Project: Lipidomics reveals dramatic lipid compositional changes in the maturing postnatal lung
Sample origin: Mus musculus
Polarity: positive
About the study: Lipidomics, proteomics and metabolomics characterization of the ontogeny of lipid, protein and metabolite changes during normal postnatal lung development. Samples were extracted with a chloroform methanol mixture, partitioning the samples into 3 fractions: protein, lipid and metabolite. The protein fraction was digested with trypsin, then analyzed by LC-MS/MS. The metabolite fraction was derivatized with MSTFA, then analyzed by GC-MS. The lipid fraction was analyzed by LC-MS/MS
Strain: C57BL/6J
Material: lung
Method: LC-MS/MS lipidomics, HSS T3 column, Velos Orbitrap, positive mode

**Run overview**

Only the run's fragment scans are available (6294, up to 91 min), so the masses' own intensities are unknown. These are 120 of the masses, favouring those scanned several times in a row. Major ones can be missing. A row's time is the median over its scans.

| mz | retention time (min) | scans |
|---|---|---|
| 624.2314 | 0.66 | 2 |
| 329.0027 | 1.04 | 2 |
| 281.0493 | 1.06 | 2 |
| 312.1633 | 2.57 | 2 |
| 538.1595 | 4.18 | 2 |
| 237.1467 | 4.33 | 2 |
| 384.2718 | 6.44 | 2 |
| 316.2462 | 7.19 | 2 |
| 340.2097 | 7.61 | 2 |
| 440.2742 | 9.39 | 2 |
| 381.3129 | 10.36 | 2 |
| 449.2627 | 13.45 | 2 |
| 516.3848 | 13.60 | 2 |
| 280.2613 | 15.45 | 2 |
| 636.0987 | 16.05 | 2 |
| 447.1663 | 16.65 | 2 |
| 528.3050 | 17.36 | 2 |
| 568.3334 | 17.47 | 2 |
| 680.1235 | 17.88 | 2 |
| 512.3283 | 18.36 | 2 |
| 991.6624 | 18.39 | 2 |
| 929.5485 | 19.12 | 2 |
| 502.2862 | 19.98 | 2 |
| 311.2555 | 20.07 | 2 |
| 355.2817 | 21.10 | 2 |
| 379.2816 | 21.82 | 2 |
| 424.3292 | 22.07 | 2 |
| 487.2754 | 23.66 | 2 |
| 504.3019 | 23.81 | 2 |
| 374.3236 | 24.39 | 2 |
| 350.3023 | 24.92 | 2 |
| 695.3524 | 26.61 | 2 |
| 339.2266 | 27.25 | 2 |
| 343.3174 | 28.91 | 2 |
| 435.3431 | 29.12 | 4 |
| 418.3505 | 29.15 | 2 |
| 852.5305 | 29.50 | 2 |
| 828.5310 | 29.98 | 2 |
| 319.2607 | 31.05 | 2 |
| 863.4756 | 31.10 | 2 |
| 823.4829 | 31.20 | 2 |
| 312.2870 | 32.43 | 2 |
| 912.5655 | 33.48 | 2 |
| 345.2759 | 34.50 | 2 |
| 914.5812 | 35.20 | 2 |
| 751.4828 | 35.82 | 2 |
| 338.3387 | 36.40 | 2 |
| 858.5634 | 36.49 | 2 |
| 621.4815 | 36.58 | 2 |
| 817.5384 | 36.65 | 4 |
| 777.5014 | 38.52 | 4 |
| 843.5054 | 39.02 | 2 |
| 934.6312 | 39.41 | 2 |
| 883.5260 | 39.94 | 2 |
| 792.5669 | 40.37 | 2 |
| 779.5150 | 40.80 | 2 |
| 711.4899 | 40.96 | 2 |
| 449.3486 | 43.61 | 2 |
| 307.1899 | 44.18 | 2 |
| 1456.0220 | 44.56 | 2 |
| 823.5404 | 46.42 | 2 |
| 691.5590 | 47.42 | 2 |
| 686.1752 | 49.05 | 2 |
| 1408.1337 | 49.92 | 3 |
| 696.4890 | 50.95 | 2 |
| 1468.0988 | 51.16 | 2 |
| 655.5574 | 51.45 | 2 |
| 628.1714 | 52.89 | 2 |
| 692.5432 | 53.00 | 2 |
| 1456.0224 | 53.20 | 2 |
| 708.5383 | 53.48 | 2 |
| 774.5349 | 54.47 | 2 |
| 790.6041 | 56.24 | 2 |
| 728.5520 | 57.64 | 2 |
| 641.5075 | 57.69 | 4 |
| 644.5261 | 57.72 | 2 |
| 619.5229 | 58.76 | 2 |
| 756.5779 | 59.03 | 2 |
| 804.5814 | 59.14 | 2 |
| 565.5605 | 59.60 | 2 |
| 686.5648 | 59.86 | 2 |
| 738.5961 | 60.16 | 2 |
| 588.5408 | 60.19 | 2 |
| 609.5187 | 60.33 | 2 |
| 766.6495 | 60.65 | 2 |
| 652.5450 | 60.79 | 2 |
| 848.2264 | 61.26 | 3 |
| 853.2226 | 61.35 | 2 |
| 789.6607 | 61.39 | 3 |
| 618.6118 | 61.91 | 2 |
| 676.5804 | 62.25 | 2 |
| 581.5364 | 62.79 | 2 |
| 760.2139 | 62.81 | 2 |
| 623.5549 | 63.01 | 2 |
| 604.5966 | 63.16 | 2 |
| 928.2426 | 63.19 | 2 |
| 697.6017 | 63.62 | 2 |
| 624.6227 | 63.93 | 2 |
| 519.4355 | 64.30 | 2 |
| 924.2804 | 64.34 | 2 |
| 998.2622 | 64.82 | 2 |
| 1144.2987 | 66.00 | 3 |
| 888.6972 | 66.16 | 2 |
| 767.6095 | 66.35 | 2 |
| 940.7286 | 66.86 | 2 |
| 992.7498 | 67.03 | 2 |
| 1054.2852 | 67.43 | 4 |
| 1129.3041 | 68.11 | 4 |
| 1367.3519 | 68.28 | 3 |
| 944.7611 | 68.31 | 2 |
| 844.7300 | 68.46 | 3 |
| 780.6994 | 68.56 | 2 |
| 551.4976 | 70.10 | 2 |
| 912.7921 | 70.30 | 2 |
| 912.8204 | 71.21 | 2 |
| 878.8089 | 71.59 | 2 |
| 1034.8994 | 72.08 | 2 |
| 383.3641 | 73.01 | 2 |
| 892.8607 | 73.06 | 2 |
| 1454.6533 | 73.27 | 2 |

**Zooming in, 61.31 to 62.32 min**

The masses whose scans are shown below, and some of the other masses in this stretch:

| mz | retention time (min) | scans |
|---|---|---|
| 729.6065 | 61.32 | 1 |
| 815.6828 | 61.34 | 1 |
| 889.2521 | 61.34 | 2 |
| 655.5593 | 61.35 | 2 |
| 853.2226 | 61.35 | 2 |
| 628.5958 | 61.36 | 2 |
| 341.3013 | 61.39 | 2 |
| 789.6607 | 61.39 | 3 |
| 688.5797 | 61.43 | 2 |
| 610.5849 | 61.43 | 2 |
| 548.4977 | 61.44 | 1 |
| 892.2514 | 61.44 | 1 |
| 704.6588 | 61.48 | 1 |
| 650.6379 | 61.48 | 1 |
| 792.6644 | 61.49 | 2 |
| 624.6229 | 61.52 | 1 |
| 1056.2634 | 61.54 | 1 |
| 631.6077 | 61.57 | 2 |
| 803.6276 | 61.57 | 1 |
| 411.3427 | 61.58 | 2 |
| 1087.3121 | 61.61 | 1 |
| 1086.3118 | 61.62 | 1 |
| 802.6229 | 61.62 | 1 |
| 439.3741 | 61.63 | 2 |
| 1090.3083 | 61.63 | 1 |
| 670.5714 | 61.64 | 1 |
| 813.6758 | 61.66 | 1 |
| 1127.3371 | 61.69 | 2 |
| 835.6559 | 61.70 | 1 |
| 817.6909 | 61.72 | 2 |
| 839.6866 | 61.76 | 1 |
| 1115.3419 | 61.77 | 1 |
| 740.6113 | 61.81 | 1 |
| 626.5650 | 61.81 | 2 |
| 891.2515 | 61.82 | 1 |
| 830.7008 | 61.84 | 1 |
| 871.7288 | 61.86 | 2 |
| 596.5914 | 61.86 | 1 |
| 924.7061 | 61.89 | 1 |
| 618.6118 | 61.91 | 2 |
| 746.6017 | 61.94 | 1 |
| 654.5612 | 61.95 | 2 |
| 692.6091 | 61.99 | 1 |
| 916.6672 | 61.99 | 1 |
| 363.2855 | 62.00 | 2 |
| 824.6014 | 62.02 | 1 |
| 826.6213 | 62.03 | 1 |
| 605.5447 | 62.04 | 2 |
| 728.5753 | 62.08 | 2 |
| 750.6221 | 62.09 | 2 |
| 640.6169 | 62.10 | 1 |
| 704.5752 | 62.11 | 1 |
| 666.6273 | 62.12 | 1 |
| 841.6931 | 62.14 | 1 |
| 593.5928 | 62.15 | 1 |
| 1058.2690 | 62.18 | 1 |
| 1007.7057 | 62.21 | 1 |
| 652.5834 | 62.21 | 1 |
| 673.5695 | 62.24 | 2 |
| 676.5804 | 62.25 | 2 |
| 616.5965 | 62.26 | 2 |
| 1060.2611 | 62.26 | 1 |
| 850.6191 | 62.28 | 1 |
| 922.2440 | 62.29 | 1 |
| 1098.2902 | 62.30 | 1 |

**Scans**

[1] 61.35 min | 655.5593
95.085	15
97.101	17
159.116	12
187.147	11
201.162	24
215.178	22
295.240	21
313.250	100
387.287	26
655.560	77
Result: The ion is C43H75O4+. Confidence 0.93.
Assigned peaks:
655.560 C43H75O4+ (precursor)
387.287 C25H39O3+
313.250 C22H33O+
295.240 C22H31+
215.178 C16H23+
201.162 C15H21+
187.147 C14H19+
159.116 C12H15+
97.101 C7H13+
95.085 C7H11+

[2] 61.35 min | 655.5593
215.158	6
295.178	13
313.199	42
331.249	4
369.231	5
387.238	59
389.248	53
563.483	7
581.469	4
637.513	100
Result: The ion is C43H75O4+. A better scan would help confirm this. Much of the strong signal is not assigned to this ion.

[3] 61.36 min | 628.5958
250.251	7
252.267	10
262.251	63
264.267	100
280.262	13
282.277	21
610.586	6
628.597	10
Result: Fragments are those of a ceramide. Mass fits Cer 42:3;O2, C42H79NO3, as [M+H-H2O]+. Sum composition; the individual chains are not resolved.
Assigned peaks:
628.597 C42H78NO2+ (precursor)
610.586 C42H76NO+ (H2O lost)
282.277 C18H36NO+
280.262 C18H34NO+
264.267 C18H34N+
262.251 C18H32N+
252.267 C17H34N+
250.251 C17H32N+

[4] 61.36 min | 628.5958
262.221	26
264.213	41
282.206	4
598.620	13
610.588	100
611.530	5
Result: Ion C42H78NO2+, likely [M+H-H2O]+ of C42H79NO3; structure open. A better scan would help confirm this. Confidence 0.92.
Assigned peaks:
610.588 C42H76NO+ (H2O lost)

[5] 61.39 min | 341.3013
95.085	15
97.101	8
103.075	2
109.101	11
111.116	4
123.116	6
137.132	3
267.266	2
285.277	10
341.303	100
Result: The ion is C21H41O3+. May be an in-source fragment. Confidence 1.00.
Assigned peaks:
341.303 C21H41O3+ (precursor)
285.277 C18H37O2+ (C3H4O lost)
267.266 C18H35O+ (C3H6O2 lost)
137.132 C10H17+
123.116 C9H15+
111.116 C8H15+
109.101 C8H13+
103.075 C5H11O2+
97.101 C7H13+
95.085 C7H11+

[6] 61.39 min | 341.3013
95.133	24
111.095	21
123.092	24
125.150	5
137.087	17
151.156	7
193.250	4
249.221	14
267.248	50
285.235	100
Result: The ion is C21H41O3+. A better scan would help confirm this. Much of the strong signal is not assigned to this ion.

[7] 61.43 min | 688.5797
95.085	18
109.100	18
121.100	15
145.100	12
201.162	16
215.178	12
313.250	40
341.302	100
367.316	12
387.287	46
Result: Ion C43H78NO5+, likely [M+NH4]+ of C43H74O5; structure open. Confidence 0.94. Likely class: Glycerolipids.
Assigned peaks:
387.287 C25H39O3+
341.302 C21H41O3+
313.250 C22H33O+
215.178 C16H23+
201.162 C15H21+
145.100 C11H13+
121.100 C9H13+
109.100 C8H13+
95.085 C7H11+

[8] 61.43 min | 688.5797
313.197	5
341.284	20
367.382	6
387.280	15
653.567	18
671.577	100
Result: The ion is C43H78NO5+. A better scan would help confirm this. Much of the strong signal is not assigned to this ion.

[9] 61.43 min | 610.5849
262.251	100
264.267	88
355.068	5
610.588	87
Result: Comes out with scan 3, and together they fit one molecule, C42H79NO3, as [M+H-H2O]+ there and [M+H-2H2O]+ here. So this ion is probably C42H76NO+.
Assigned peaks:
610.588 C42H76NO+ (precursor)
264.267 C18H34N+
262.251 C18H32N+

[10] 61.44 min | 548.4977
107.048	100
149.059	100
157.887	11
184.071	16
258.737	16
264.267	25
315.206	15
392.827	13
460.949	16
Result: Best ion formula, uncertain: C35H66NO3+. Confidence 0.87.
Assigned peaks:
264.267 C18H34N+
149.059 C9H9O2+
107.048 C7H7O+

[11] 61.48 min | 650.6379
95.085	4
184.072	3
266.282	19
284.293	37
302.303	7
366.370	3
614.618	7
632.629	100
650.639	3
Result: Ion C42H84NO3+, likely [M+H]+ of C42H83NO3; structure open. Confidence 1.00.
Assigned peaks:
650.639 C42H84NO3+ (precursor)
632.629 C42H82NO2+ (H2O lost)
614.618 C42H80NO+ (2 H2O lost)
302.303 C18H40NO2+
284.293 C18H38NO+
266.282 C18H36N+
95.085 C7H11+

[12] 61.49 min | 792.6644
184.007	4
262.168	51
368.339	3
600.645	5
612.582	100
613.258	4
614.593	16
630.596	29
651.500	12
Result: The ion is C48H90NO7+. A better scan would help confirm this.

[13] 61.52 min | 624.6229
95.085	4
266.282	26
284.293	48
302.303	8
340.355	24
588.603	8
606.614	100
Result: Ion C40H82NO3+, likely [M+H]+ of C40H81NO3; structure open. Confidence 1.00. Likely class: Sphingolipids.
Assigned peaks:
606.614 C40H80NO2+ (H2O lost)
588.603 C40H78NO+ (2 H2O lost)
340.355 C22H46NO+
302.303 C18H40NO2+
284.293 C18H38NO+
266.282 C18H36N+
95.085 C7H11+

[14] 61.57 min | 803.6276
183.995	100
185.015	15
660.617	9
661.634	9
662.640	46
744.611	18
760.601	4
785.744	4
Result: Best ion formula, uncertain: C45H89NO8P+. What was isolated is the M+1 isotope of that ion.

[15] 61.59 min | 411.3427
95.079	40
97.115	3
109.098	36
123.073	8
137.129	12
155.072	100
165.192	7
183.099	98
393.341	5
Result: The ion is C25H47O4+. A better scan would help confirm this. Much of the strong signal is not assigned to this ion.

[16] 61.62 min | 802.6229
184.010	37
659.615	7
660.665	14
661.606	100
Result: [M+H]+ of PE 40:1, C45H88NO8P (rule-based lipid annotation). Only the total of carbons and double bonds is known.
Assigned peaks:
661.606 C43H81O4+ (C2H8NO4P lost)

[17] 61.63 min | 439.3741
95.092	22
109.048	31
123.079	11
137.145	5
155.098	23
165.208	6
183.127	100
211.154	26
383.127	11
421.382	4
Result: Best ion formula, uncertain: C27H51O4+. A better scan would help confirm this. Much of the strong signal is not assigned to this ion.

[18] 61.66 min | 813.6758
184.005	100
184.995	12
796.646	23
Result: Probably SM 42:2;O2, C47H93N2O6P, as [M+H]+. Another ion of the same compound would help confirm this. Confidence 0.88.
Assigned peaks:
184.995 C2H6N2O6P+

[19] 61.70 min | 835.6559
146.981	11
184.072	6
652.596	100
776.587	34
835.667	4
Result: [M+Na]+ of SM 42:2;O2, C47H93N2O6P. Confidence 0.94.
Assigned peaks:
835.667 C47H93N2NaO6P+ (precursor)
776.587 C44H84NNaO6P+ (C3H9N lost)
146.981 C2H5NaO4P+

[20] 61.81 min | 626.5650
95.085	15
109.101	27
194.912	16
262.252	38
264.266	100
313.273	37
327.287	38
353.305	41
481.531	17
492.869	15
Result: The ion is C38H76NO5+. Confidence 1.00.
Assigned peaks:
481.531 C33H69O+ (C5H7NO4 lost)
327.287 C20H39O3+
313.273 C19H37O3+
264.266 C18H34N+
262.252 C18H32N+
109.101 C8H13+
95.085 C7H11+

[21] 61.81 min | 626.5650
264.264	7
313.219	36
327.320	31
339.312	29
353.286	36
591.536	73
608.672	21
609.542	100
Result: The ion is C38H76NO5+. A better scan would help confirm this.

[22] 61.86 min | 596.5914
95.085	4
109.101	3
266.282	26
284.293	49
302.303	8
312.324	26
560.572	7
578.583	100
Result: Probably Cer 38:0;O2, C38H77NO3, as [M+H]+. Confidence 0.77.
Assigned peaks:
578.583 C38H76NO2+ (H2O lost)
560.572 C38H74NO+ (2 H2O lost)
312.324 C20H42NO+
302.303 C18H40NO2+
284.293 C18H38NO+
266.282 C18H36N+
95.085 C7H11+

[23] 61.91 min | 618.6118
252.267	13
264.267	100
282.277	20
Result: The fragments point to ceramide: Cer 18:1;O2/23:0, C41H81NO3, [M+H-H2O]+. Double-bond positions are not determined.
Assigned peaks:
282.277 C18H36NO+
264.267 C18H34N+
252.267 C17H34N+

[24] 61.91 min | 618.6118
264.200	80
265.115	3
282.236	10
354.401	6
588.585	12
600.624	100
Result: The ion is C41H80NO2+. A better scan would help confirm this. Much of the strong signal is not assigned to this ion.

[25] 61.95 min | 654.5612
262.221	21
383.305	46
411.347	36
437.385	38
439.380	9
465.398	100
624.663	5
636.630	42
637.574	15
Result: The ion is C39H76NO6+.

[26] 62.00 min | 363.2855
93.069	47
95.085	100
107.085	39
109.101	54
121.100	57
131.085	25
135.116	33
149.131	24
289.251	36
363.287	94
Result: The ion is C23H39O3+. Confidence 1.00. Likely class: Glycerolipids.
Assigned peaks:
363.287 C23H39O3+ (precursor)
289.251 C20H33O+ (C3H6O2 lost)
149.131 C11H17+
135.116 C10H15+
131.085 C10H11+
121.100 C9H13+
109.101 C8H13+
107.085 C8H11+
95.085 C7H11+
93.069 C7H9+

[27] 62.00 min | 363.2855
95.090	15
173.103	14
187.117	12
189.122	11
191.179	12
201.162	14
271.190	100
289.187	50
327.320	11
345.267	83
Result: The ion is C23H39O3+. A better scan would help confirm this. Much of the strong signal is not assigned to this ion.

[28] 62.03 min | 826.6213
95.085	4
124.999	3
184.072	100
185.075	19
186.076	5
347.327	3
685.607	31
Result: Best ion formula, uncertain: C47H89NO8P+. Confidence 0.86.
Assigned peaks:
685.607 C45H81O4+ (C2H8NO4P lost)
184.072 C5H15NO4P+

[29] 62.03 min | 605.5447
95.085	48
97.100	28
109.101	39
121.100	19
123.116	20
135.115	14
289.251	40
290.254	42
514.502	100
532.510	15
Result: Best ion formula, uncertain: C39H73O4+. Confidence 0.53.
Assigned peaks:
289.251 C20H33O+
135.115 C10H15+
123.116 C9H15+
121.100 C9H13+
109.101 C8H13+
97.100 C7H13+
95.085 C7H11+

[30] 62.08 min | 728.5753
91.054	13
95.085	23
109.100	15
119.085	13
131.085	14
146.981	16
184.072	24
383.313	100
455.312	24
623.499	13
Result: Best ion formula, uncertain: C45H78NO6+.
Assigned peaks:
623.499 C41H67O4+ (C4H11NO2 lost)
455.312 C29H43O4+
383.313 C23H43O4+
131.085 C10H11+
119.085 C9H11+
109.100 C8H13+
95.085 C7H11+
91.054 C7H7+

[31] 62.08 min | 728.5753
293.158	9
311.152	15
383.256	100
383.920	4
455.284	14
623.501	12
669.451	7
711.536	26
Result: Best ion formula, uncertain: C45H78NO6+.
Assigned peaks:
623.501 C41H67O4+ (C4H11NO2 lost)
383.256 C25H35O3+

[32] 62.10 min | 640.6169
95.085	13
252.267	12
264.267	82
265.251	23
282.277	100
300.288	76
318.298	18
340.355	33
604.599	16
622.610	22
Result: A weak lead: Cer 40:0;O3, C40H81NO4, [M+H]+. Confidence 0.65.
Assigned peaks:
622.610 C40H80NO3+ (H2O lost)
604.599 C40H78NO2+ (2 H2O lost)
340.355 C22H46NO+
318.298 C18H40NO3+
300.288 C18H38NO2+
282.277 C18H36NO+
265.251 C18H33O+
264.267 C18H34N+
252.267 C17H34N+
95.085 C7H11+

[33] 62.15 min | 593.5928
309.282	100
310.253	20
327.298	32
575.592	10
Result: The ion is C38H77N2O2+. A better scan would help confirm this. Much of the strong signal is not assigned to this ion.

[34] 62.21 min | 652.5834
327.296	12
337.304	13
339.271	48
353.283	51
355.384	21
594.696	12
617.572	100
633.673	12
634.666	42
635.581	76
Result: Best ion formula, uncertain: C40H78NO5+. A better scan would help confirm this. Confidence 0.70.
Assigned peaks:
617.572 C40H75NO3+•
353.283 C25H37O+

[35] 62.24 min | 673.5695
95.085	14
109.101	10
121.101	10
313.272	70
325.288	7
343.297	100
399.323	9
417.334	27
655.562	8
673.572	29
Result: Ion C43H77O5+, likely [M+H]+ of C43H76O5; structure open. Confidence 0.89.
Assigned peaks:
673.572 C43H77O5+ (precursor)
655.562 C43H75O4+ (H2O lost)
417.334 C27H45O3+
399.323 C27H43O2+
343.297 C24H39O+
325.288 C24H37+
313.272 C19H37O3+
121.101 C9H13+
109.101 C8H13+
95.085 C7H11+

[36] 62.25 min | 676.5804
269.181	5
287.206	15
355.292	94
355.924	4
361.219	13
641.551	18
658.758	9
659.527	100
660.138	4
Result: The ion is C42H78NO5+. A better scan would help confirm this. Much of the strong signal is not assigned to this ion.

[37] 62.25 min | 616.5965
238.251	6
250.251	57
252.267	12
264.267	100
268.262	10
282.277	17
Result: Level 3: Cer 41:2;O2 | C41H79NO3 | [M+H-H2O]+.
Assigned peaks:
282.277 C18H36NO+
268.262 C17H34NO+
264.267 C18H34N+
252.267 C17H34N+
250.251 C17H32N+
238.251 C16H32N+

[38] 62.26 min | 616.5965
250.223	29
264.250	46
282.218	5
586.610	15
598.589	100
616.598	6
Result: A weak lead: Cer 41:2;O2, C41H79NO3, [M+H-H2O]+. A better scan would help confirm this. Confidence 0.92.
Assigned peaks:
616.598 C41H78NO2+ (precursor)
598.589 C41H76NO+ (H2O lost)

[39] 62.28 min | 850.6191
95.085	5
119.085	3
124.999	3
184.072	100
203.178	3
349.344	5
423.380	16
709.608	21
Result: The ion is C49H89NO8P+. Confidence 0.99. Likely class: Glycerophospholipids.
Assigned peaks:
709.608 C47H81O4+ (C2H8NO4P lost)
423.380 C27H51O3+
349.344 C24H45O+
184.072 C5H15NO4P+
95.085 C7H11+

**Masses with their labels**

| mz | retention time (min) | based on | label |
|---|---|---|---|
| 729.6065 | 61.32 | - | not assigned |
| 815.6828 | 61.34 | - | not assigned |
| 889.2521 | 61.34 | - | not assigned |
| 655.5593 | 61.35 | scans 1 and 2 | C43H75O4+ |
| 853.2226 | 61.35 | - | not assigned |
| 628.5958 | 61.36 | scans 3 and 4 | Cer 42:3;O2, C42H79NO3 [M+H-H2O]+ |
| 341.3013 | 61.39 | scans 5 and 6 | C21H41O3+ |
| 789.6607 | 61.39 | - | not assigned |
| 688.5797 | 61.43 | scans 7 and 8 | probably C43H74O5 [M+NH4]+ |
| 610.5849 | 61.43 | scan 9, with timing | probably [M+H-2H2O]+ of the molecule that gives 628.5958 (Cer 42:3;O2) |
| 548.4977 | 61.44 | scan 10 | tentatively C35H66NO3+ |
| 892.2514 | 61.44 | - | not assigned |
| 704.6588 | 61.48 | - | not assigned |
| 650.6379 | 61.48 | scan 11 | probably C42H83NO3 [M+H]+ |
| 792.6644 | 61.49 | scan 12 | probably C48H90NO7+ |
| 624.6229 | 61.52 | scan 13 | probably C40H81NO3 [M+H]+ |
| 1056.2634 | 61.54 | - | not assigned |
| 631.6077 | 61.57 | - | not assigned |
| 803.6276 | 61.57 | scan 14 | perhaps an isotope peak of C45H89NO8P+ |
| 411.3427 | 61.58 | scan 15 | probably C25H47O4+ (the spectrum may be mixed) |
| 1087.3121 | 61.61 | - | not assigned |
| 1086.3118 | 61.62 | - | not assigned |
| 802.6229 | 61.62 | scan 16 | PE 40:1, C45H88NO8P [M+H]+ |
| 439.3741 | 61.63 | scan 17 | tentatively C27H51O4+ (the spectrum may be mixed) |
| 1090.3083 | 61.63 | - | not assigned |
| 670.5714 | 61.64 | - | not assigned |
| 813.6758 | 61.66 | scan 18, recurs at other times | likely SM 42:2;O2, C47H93N2O6P [M+H]+ (perhaps background, or a peak's tail) |
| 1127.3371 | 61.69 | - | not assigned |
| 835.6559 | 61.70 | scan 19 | SM 42:2;O2, C47H93N2O6P [M+Na]+ |
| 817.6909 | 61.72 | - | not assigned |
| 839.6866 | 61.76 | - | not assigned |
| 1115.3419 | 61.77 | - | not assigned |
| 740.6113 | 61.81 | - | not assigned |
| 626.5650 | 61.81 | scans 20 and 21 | C38H76NO5+ |
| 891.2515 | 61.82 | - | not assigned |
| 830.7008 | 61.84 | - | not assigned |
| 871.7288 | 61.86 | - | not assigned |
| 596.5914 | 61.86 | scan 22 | likely Cer 38:0;O2, C38H77NO3 [M+H]+ |
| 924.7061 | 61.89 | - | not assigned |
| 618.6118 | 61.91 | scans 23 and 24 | Cer 18:1;O2/23:0, C41H81NO3 [M+H-H2O]+ |
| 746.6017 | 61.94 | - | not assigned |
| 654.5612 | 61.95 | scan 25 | probably C39H76NO6+ |
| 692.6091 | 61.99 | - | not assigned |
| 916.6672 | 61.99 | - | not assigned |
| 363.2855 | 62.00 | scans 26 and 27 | C23H39O3+ |
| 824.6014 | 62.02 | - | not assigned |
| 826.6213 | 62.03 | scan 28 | tentatively C47H89NO8P+ |
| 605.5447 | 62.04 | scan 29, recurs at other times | tentatively C39H73O4+ (perhaps background, or a peak's tail) |
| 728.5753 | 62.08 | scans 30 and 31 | tentatively C45H78NO6+ |
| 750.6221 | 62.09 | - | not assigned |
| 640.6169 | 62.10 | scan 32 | tentatively Cer 40:0;O3, C40H81NO4 [M+H]+ |
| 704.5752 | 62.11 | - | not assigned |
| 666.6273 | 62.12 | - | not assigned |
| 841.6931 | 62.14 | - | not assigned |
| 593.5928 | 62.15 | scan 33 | probably C38H77N2O2+ (the spectrum may be mixed) |
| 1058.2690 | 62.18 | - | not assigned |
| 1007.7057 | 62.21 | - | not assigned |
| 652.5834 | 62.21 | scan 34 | tentatively C40H78NO5+ |
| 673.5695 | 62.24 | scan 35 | probably C43H76O5 [M+H]+ |
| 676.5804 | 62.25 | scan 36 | probably C42H78NO5+ (the spectrum may be mixed) |
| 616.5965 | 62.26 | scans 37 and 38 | Cer 41:2;O2, C41H79NO3 [M+H-H2O]+ |
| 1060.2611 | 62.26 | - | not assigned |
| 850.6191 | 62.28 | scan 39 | C49H89NO8P+ |
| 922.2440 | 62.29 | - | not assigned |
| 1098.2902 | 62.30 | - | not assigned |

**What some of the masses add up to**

- At 61.36 min, 2 masses probably come from one molecule, Cer 42:3;O2 (C42H79NO3): 628.5958 [M+H-H2O]+ and 610.5849 [M+H-2H2O]+.